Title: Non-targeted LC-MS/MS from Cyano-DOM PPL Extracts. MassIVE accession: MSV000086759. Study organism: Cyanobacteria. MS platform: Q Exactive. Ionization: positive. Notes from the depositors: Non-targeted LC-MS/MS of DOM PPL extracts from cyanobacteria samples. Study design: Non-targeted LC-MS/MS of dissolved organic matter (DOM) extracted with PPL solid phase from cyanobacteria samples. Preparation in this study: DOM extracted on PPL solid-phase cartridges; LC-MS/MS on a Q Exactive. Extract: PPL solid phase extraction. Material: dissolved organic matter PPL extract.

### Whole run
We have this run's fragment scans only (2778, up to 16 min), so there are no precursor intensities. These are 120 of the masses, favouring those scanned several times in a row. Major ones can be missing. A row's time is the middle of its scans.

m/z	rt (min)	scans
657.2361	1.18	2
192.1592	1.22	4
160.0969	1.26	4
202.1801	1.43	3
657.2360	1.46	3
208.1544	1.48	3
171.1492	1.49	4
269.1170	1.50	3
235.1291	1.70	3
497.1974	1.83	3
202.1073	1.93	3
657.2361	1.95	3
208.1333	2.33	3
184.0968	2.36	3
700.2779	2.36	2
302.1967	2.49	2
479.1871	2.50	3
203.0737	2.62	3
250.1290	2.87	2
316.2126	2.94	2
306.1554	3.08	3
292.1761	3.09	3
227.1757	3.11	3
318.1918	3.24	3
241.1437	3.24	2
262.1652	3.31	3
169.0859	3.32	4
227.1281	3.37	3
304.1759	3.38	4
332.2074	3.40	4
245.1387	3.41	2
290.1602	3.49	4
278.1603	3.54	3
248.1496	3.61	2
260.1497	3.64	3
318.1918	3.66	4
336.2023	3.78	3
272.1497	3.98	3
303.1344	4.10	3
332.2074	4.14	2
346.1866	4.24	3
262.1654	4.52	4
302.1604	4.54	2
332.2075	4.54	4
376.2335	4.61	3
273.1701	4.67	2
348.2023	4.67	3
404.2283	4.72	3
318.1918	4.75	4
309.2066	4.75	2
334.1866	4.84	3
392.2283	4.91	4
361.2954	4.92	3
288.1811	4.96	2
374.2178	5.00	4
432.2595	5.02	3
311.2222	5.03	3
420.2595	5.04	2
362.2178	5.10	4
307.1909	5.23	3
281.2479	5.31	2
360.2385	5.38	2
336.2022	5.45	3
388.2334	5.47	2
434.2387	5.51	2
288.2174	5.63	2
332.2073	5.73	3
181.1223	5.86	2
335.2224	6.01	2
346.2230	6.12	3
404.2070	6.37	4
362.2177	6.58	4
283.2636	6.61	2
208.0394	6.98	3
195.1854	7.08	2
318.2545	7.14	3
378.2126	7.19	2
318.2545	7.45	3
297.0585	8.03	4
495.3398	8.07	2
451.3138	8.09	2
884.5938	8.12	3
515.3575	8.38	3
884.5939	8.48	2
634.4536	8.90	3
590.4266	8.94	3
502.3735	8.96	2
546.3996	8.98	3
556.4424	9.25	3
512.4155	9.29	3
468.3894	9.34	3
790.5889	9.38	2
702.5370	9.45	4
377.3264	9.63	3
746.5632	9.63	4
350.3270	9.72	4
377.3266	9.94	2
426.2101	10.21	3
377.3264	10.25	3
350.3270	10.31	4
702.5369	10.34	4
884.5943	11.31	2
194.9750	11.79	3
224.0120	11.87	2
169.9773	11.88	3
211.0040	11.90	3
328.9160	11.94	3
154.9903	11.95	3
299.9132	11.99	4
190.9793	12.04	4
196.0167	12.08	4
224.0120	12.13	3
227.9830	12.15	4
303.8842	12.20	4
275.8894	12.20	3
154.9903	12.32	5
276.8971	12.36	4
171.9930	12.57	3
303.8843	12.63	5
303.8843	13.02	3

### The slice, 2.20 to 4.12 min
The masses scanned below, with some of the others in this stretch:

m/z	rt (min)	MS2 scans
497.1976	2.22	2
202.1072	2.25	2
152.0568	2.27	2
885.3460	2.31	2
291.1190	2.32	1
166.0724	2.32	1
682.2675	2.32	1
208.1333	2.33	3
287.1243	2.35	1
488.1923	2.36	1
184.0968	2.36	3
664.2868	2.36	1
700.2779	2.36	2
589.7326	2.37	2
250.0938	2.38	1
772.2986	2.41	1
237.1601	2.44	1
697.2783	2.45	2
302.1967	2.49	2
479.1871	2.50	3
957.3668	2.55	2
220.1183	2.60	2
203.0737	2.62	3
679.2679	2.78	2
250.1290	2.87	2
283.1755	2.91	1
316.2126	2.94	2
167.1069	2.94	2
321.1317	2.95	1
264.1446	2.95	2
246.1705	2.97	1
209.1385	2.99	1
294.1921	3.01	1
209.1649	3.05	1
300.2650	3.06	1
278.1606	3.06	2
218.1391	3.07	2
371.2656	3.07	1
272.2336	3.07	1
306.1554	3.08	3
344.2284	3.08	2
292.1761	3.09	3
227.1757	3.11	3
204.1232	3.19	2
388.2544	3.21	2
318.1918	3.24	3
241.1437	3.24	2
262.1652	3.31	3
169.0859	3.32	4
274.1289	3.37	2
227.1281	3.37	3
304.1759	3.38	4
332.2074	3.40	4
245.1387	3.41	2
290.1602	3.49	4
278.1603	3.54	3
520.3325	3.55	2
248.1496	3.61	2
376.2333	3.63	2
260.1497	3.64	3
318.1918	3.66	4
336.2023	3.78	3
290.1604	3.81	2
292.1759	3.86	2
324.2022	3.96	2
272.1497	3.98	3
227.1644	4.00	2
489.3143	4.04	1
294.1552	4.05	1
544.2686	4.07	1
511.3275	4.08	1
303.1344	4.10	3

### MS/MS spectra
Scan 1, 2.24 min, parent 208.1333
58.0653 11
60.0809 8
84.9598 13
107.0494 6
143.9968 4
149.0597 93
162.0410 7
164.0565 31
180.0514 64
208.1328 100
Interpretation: Tentative composition C12H18NO2+.

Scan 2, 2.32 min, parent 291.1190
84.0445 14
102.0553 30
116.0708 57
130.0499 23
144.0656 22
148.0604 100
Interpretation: [M+H]+ of C11H18N2O7; a weak lead is CC(O)C(=O)NC(C)C(=O)NC(CCC(=O)O)C(=O)O or something close to it. Estimated probability 0.69. Likely class: Carboxylic acids and derivatives.

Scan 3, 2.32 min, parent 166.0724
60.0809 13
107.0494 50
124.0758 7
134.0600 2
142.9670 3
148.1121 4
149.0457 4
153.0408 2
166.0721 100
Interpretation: Tentative composition C6H8N5O+. This scan alone may not settle the call.

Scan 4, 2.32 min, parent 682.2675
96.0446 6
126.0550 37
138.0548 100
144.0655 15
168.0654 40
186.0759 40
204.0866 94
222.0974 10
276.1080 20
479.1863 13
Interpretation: Tentatively CC(=O)NC1C(O)OC(CO)C(OC2OC(CO)C(OC3OC(CO)C(O)C(O)C3NC(C)=O)C(OC(C)C(=O)O)C2NC(C)=O)C1O (C27H45N3O18, [M+H-H2O]+). Estimated probability 0.50. Likely class: Organooxygen compounds.
Chance of each structure for C27H45N3O18 [M+H-H2O]+:
  0.50 CC(=O)NC1C(O)OC(CO)C(OC2OC(CO)C(OC3OC(CO)C(O)C(O)C3NC(C)=O)C(OC(C)C(=O)O)C2NC(C)=O)C1O
  0.50 other

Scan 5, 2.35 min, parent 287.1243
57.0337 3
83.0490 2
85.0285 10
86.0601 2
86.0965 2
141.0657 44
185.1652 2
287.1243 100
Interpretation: Ion C12H19N2O6+, likely [M+H]+ of C12H18N2O6; structure open. Estimated probability 0.73.

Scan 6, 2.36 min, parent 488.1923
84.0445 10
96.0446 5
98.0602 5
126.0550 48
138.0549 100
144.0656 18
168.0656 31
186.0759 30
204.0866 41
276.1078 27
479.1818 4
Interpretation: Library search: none. Ranked ion formulas (unconfirmed): C25H30NO9+ 0.75. Small ions: 144.0656 C6H10NO3+, 98.0602 C5H8NO+, 96.0446 C5H6NO+, 84.0445 C4H6NO+.

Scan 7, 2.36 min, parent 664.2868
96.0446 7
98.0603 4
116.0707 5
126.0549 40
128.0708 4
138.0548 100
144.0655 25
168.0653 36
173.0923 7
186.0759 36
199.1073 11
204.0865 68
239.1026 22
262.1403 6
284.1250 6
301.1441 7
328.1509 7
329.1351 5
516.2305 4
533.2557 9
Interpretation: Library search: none. No formula scored well. Small ions: 173.0923 C7H13N2O3+, 144.0655 C6H10NO3+, 96.0446 C5H6NO+.

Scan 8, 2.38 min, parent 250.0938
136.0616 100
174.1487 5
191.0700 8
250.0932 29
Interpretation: Ion C10H12N5O3+, likely [M+H]+ of C10H11N5O3; structure open. Estimated probability 0.77.

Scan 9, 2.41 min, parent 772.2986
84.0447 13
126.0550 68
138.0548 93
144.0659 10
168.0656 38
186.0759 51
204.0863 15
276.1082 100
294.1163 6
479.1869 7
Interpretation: Ion C30H50N3O20+, likely [M+H]+ of C30H49N3O20; structure open. Estimated probability 0.85. Likely class: Organooxygen compounds.
Chance of each structure for C30H49N3O20 [M+H]+:
  0.47 CC(=O)NC1C(OC2C(CO)OC(O)C(NC(C)=O)C2OC(C)C(=O)O)OC(CO)C(OC2OC(CO)C(O)C(OC(C)C(=O)O)C2NC(C)=O)C1O
  0.04 CC(=O)NC1C(OC2C(CO)OC(OC3C(CO)OC(O)C(NC(C)=O)C3OC(C)C(=O)O)C(NC(C)=O)C2OC(C)C(=O)O)OC(CO)C(O)C1O (in silico)
  0.49 other

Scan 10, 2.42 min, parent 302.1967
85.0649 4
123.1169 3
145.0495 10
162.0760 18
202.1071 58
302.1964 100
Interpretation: [M+H]+ of C15H27NO5, probably CC1(C)CC(O)CC(C)(C)N1CCOC(=O)CCC(=O)O. Estimated probability 0.73.
Chance of each structure for C15H27NO5 [M+H]+:
  0.73 CC1(C)CC(O)CC(C)(C)N1CCOC(=O)CCC(=O)O
  0.27 other

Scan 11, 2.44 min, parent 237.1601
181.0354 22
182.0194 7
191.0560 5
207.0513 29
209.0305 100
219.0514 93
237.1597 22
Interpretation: Tentative composition C13H21N2O2+. This ion alone may not settle the call. Much of the strong signal is not assigned to this ion.

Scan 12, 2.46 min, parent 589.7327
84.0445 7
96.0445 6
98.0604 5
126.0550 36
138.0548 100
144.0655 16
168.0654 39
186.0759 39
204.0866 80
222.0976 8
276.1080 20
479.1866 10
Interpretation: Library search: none. No formula scored well. Small ions: 144.0655 C6H10NO3+, 96.0445 C5H6NO+, 84.0445 C4H6NO+.

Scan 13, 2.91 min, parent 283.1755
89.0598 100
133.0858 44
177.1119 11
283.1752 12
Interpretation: Hexaethylene glycol, C12H26O7, [M+H]+, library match (level 2). SMILES OCCOCCOCCOCCOCCOCCO. Belongs to Organooxygen compounds.

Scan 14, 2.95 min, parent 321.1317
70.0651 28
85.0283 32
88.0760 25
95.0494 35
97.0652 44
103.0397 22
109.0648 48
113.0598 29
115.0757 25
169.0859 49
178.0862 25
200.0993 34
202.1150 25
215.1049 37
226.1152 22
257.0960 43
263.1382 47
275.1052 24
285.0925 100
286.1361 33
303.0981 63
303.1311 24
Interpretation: Elutes with scan 13, and the two masses fit one molecule, C12H26O7, as [M+H]+ there and [M+K]+ here. Going by this scan only: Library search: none. No formula scored well. Small ions: 113.0598 C6H9O2+, 109.0648 C7H9O+, 97.0652 C6H9O+, 95.0494 C6H7O+, 85.0283 C4H5O2+.

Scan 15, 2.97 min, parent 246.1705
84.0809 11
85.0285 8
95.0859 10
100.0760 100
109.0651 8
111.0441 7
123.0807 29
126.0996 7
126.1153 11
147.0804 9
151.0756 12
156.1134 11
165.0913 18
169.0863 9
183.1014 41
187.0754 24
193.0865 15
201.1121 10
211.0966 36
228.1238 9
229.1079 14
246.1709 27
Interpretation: Composition C12H24NO4+; not identified further. This scan alone may not settle the call. Estimated probability 0.95.

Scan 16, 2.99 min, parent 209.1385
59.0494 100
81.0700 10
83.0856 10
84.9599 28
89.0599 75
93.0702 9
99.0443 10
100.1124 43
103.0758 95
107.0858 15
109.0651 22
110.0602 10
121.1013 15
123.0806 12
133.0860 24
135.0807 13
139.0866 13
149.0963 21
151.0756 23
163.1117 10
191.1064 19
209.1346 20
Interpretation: [M+H]+ of C9H20O5; a weak lead is COCCOCCOCCOCCO or something close to it. Estimated probability 0.52.
Chance of each structure for C9H20O5 [M+H]+:
  0.42 COCCOCCOCCOCCO
  0.58 other

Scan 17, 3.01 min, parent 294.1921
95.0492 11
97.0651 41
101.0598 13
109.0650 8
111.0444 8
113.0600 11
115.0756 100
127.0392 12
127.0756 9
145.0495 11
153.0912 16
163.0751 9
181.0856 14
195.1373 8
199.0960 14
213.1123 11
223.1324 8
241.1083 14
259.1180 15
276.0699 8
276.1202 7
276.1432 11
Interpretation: Ion C13H28NO6+, likely [M+NH4]+ of C13H24O6; structure open. Estimated probability 0.85.

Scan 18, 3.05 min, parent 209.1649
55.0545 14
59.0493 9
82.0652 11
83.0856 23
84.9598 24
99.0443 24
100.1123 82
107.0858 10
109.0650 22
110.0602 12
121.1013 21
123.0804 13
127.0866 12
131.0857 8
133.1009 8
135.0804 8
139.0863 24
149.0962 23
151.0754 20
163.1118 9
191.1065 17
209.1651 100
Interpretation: Ion C12H21N2O+, likely [M+H]+ of C12H20N2O; structure open. This scan alone may not settle the call. Estimated probability 0.78.

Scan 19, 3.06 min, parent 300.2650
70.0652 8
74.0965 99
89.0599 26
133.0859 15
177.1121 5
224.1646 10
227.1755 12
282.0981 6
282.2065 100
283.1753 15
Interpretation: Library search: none. No formula scored well. Small ions: 89.0599 C4H9O2+, 74.0965 C4H12N+, 70.0652 C4H8N+. Often a marker: 89.0599 (polyethylene glycol unit); isomers are possible.

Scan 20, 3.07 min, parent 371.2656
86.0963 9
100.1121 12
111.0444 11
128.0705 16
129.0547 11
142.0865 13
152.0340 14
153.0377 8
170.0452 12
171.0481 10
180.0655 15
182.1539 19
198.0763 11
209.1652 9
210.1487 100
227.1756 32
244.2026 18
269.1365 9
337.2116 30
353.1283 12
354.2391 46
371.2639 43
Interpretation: [M+H]+ of C18H34N4O4; a weak lead is N'-[6-[(6-amino-6-oxohexanoyl)amino]hexyl]hexanediamide, NC(=O)CCCCC(=O)NCCCCCCNC(=O)CCCCC(N)=O or something close to it. Estimated probability 0.51.
Chance of each structure for C18H34N4O4 [M+H]+:
  0.42 N'-[6-[(6-amino-6-oxohexanoyl)amino]hexyl]hexanediamide, NC(=O)CCCCC(=O)NCCCCCCNC(=O)CCCCC(N)=O
  0.58 other

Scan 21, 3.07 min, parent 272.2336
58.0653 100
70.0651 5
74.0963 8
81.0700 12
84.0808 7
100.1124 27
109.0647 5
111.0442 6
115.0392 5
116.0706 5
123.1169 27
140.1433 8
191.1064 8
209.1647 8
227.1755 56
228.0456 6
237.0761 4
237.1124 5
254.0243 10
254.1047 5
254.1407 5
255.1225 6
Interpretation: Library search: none. Ranked ion formulas (unconfirmed): C14H30N3O2+ 0.22. Mass differences fit C2H7N to 227.1755. Small ions: 140.1433 C9H18N+, 123.1169 C9H15+, 100.1124 C6H14N+, 81.0700 C6H9+, 58.0653 C3H8N+.

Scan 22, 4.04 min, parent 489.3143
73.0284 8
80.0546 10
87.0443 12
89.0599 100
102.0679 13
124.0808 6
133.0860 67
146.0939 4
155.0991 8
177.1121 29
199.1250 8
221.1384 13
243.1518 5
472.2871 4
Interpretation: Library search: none. No formula scored well. Small ions: 89.0599 C4H9O2+, 87.0443 C4H7O2+, 73.0284 C3H5O2+. Often a marker: 89.0599 (polyethylene glycol unit); isomers are possible.

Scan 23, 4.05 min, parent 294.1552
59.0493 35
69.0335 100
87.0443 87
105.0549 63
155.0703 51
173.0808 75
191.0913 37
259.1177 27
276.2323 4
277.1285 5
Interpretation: Tentatively 3R-[3R-(3R-Hydroxybutyryloxy)-butyryloxy)buteric acid, CC(O)CC(=O)OC(C)CC(=O)OC(C)CC(=O)O (C12H20O7, [M+NH4]+). Estimated probability 0.70.
Chance of each structure for C12H20O7 [M+NH4]+:
  0.70 3R-[3R-(3R-Hydroxybutyryloxy)-butyryloxy)buteric acid, CC(O)CC(=O)OC(C)CC(=O)OC(C)CC(=O)O
  0.04 2-[3-(4-hydroxybutanoyloxy)butanoyloxy]butanoic acid, CCC(OC(=O)CC(C)OC(=O)CCCO)C(=O)O
  0.26 other

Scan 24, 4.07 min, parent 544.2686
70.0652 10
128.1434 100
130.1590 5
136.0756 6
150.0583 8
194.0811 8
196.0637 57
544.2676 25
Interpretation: Tentative composition C25H42N3O8S+. Estimated probability 0.81.

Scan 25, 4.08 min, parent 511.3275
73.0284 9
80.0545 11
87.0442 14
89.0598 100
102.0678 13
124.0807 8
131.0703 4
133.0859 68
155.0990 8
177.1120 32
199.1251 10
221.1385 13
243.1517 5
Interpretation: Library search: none. No formula scored well. Small ions: 89.0598 C4H9O2+, 87.0442 C4H7O2+, 73.0284 C3H5O2+. Often a marker: 89.0598 (polyethylene glycol unit); isomers are possible.

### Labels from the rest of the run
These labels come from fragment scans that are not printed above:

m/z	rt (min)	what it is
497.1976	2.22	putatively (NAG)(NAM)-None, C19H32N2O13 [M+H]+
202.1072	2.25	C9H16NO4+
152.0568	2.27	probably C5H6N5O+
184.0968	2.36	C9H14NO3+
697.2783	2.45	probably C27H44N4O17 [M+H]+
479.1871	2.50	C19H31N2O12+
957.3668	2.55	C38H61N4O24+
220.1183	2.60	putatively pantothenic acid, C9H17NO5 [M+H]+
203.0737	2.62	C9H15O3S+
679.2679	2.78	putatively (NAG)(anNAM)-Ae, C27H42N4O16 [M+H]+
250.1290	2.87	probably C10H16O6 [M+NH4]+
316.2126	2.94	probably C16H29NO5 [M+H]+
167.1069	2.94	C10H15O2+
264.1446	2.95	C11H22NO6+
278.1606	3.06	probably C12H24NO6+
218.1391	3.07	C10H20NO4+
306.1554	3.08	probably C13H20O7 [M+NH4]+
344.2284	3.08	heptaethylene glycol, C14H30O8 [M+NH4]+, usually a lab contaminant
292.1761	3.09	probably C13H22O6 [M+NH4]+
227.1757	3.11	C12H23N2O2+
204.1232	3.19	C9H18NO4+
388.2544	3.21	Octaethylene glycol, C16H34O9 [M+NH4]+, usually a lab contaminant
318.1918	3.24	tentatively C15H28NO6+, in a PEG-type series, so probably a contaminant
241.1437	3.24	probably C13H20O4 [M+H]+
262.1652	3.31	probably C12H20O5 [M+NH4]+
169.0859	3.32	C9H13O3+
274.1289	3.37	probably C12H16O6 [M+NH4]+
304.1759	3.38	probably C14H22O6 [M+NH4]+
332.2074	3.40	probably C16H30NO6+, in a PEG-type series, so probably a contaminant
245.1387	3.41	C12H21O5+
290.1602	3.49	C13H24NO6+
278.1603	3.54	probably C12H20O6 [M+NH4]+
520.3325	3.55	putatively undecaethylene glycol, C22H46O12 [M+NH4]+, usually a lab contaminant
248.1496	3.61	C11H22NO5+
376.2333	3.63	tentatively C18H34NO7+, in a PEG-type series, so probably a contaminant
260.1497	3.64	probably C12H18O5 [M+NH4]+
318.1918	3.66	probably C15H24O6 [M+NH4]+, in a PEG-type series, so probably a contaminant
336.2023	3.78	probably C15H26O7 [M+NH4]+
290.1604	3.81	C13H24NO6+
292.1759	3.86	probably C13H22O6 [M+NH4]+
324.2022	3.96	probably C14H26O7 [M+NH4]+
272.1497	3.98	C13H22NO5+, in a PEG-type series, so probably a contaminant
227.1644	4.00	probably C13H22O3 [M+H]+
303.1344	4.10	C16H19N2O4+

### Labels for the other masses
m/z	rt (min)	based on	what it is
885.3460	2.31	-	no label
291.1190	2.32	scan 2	tentatively CC(O)C(=O)NC(C)C(=O)NC(CCC(=O)O)C(=O)O or an isomer, C11H18N2O7 [M+H]+
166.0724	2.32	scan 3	tentatively C6H8N5O+
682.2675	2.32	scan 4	tentatively CC(=O)NC1C(O)OC(CO)C(OC2OC(CO)C(OC3OC(CO)C(O)C(O)C3NC(C)=O)C(OC(C)C(=O)O)C2NC(C)=O)C1O, C27H45N3O18 [M+H-H2O]+
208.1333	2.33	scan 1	tentatively C12H18NO2+
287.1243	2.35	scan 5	probably C12H18N2O6 [M+H]+
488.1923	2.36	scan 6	no label
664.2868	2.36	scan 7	no label
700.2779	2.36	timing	probably [M+H]+ of the molecule that gives 682.2675 (C27H45N3O18)
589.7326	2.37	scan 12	no label
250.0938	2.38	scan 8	probably C10H11N5O3 [M+H]+
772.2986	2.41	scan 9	probably C30H49N3O20 [M+H]+
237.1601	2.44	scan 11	tentatively C13H21N2O2+ (the spectrum may be mixed)
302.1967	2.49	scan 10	likely CC1(C)CC(O)CC(C)(C)N1CCOC(=O)CCC(=O)O, C15H27NO5 [M+H]+, usually a lab contaminant
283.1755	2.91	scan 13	putatively Hexaethylene glycol, C12H26O7 [M+H]+, usually a lab contaminant
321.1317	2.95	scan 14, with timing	probably [M+K]+ of the molecule that gives 283.1755 (putatively Hexaethylene glycol), usually a lab contaminant
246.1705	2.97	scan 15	probably C12H24NO4+
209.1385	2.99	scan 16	tentatively COCCOCCOCCOCCO or an isomer, C9H20O5 [M+H]+, usually a lab contaminant
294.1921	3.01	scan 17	probably C13H24O6 [M+NH4]+
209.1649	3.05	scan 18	probably C12H20N2O [M+H]+
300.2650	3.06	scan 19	no label
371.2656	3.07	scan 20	tentatively N'-[6-[(6-amino-6-oxohexanoyl)amino]hexyl]hexanediamide or an isomer, C18H34N4O4 [M+H]+, usually a lab contaminant
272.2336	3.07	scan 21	no label
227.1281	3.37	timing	probably [M+H-H2O]+ of the molecule that gives 262.1652 (C12H20O5)
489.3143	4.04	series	probably a PEG-type polymer or detergent, one of a series with steps of C2H4O
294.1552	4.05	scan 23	tentatively 3R-[3R-(3R-Hydroxybutyryloxy)-butyryloxy)buteric acid, C12H20O7 [M+NH4]+
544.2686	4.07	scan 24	tentatively C25H42N3O8S+
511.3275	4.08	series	probably a PEG-type polymer or detergent, one of a series with steps of C2H4O

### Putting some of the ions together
- At 2.32 min, 2 masses probably come from one molecule, tentatively CC(=O)NC1C(O)OC(CO)C(OC2OC(CO)C(OC3OC(CO)C(O)C(O)C3NC(C)=O)C(OC(C)C(=O)O)C2NC(C)=O)C1O (C27H45N3O18): 682.2675 [M+H-H2O]+ and 700.2779 [M+H]+.
- At 2.91 min, 2 masses probably come from one molecule, putatively Hexaethylene glycol (C12H26O7), usually a lab contaminant: 283.1755 [M+H]+ and 321.1317 [M+K]+.
- At 3.31 min, 2 masses probably come from one molecule, C12H20O5: 262.1652 [M+NH4]+ and 227.1281 [M+H-H2O]+.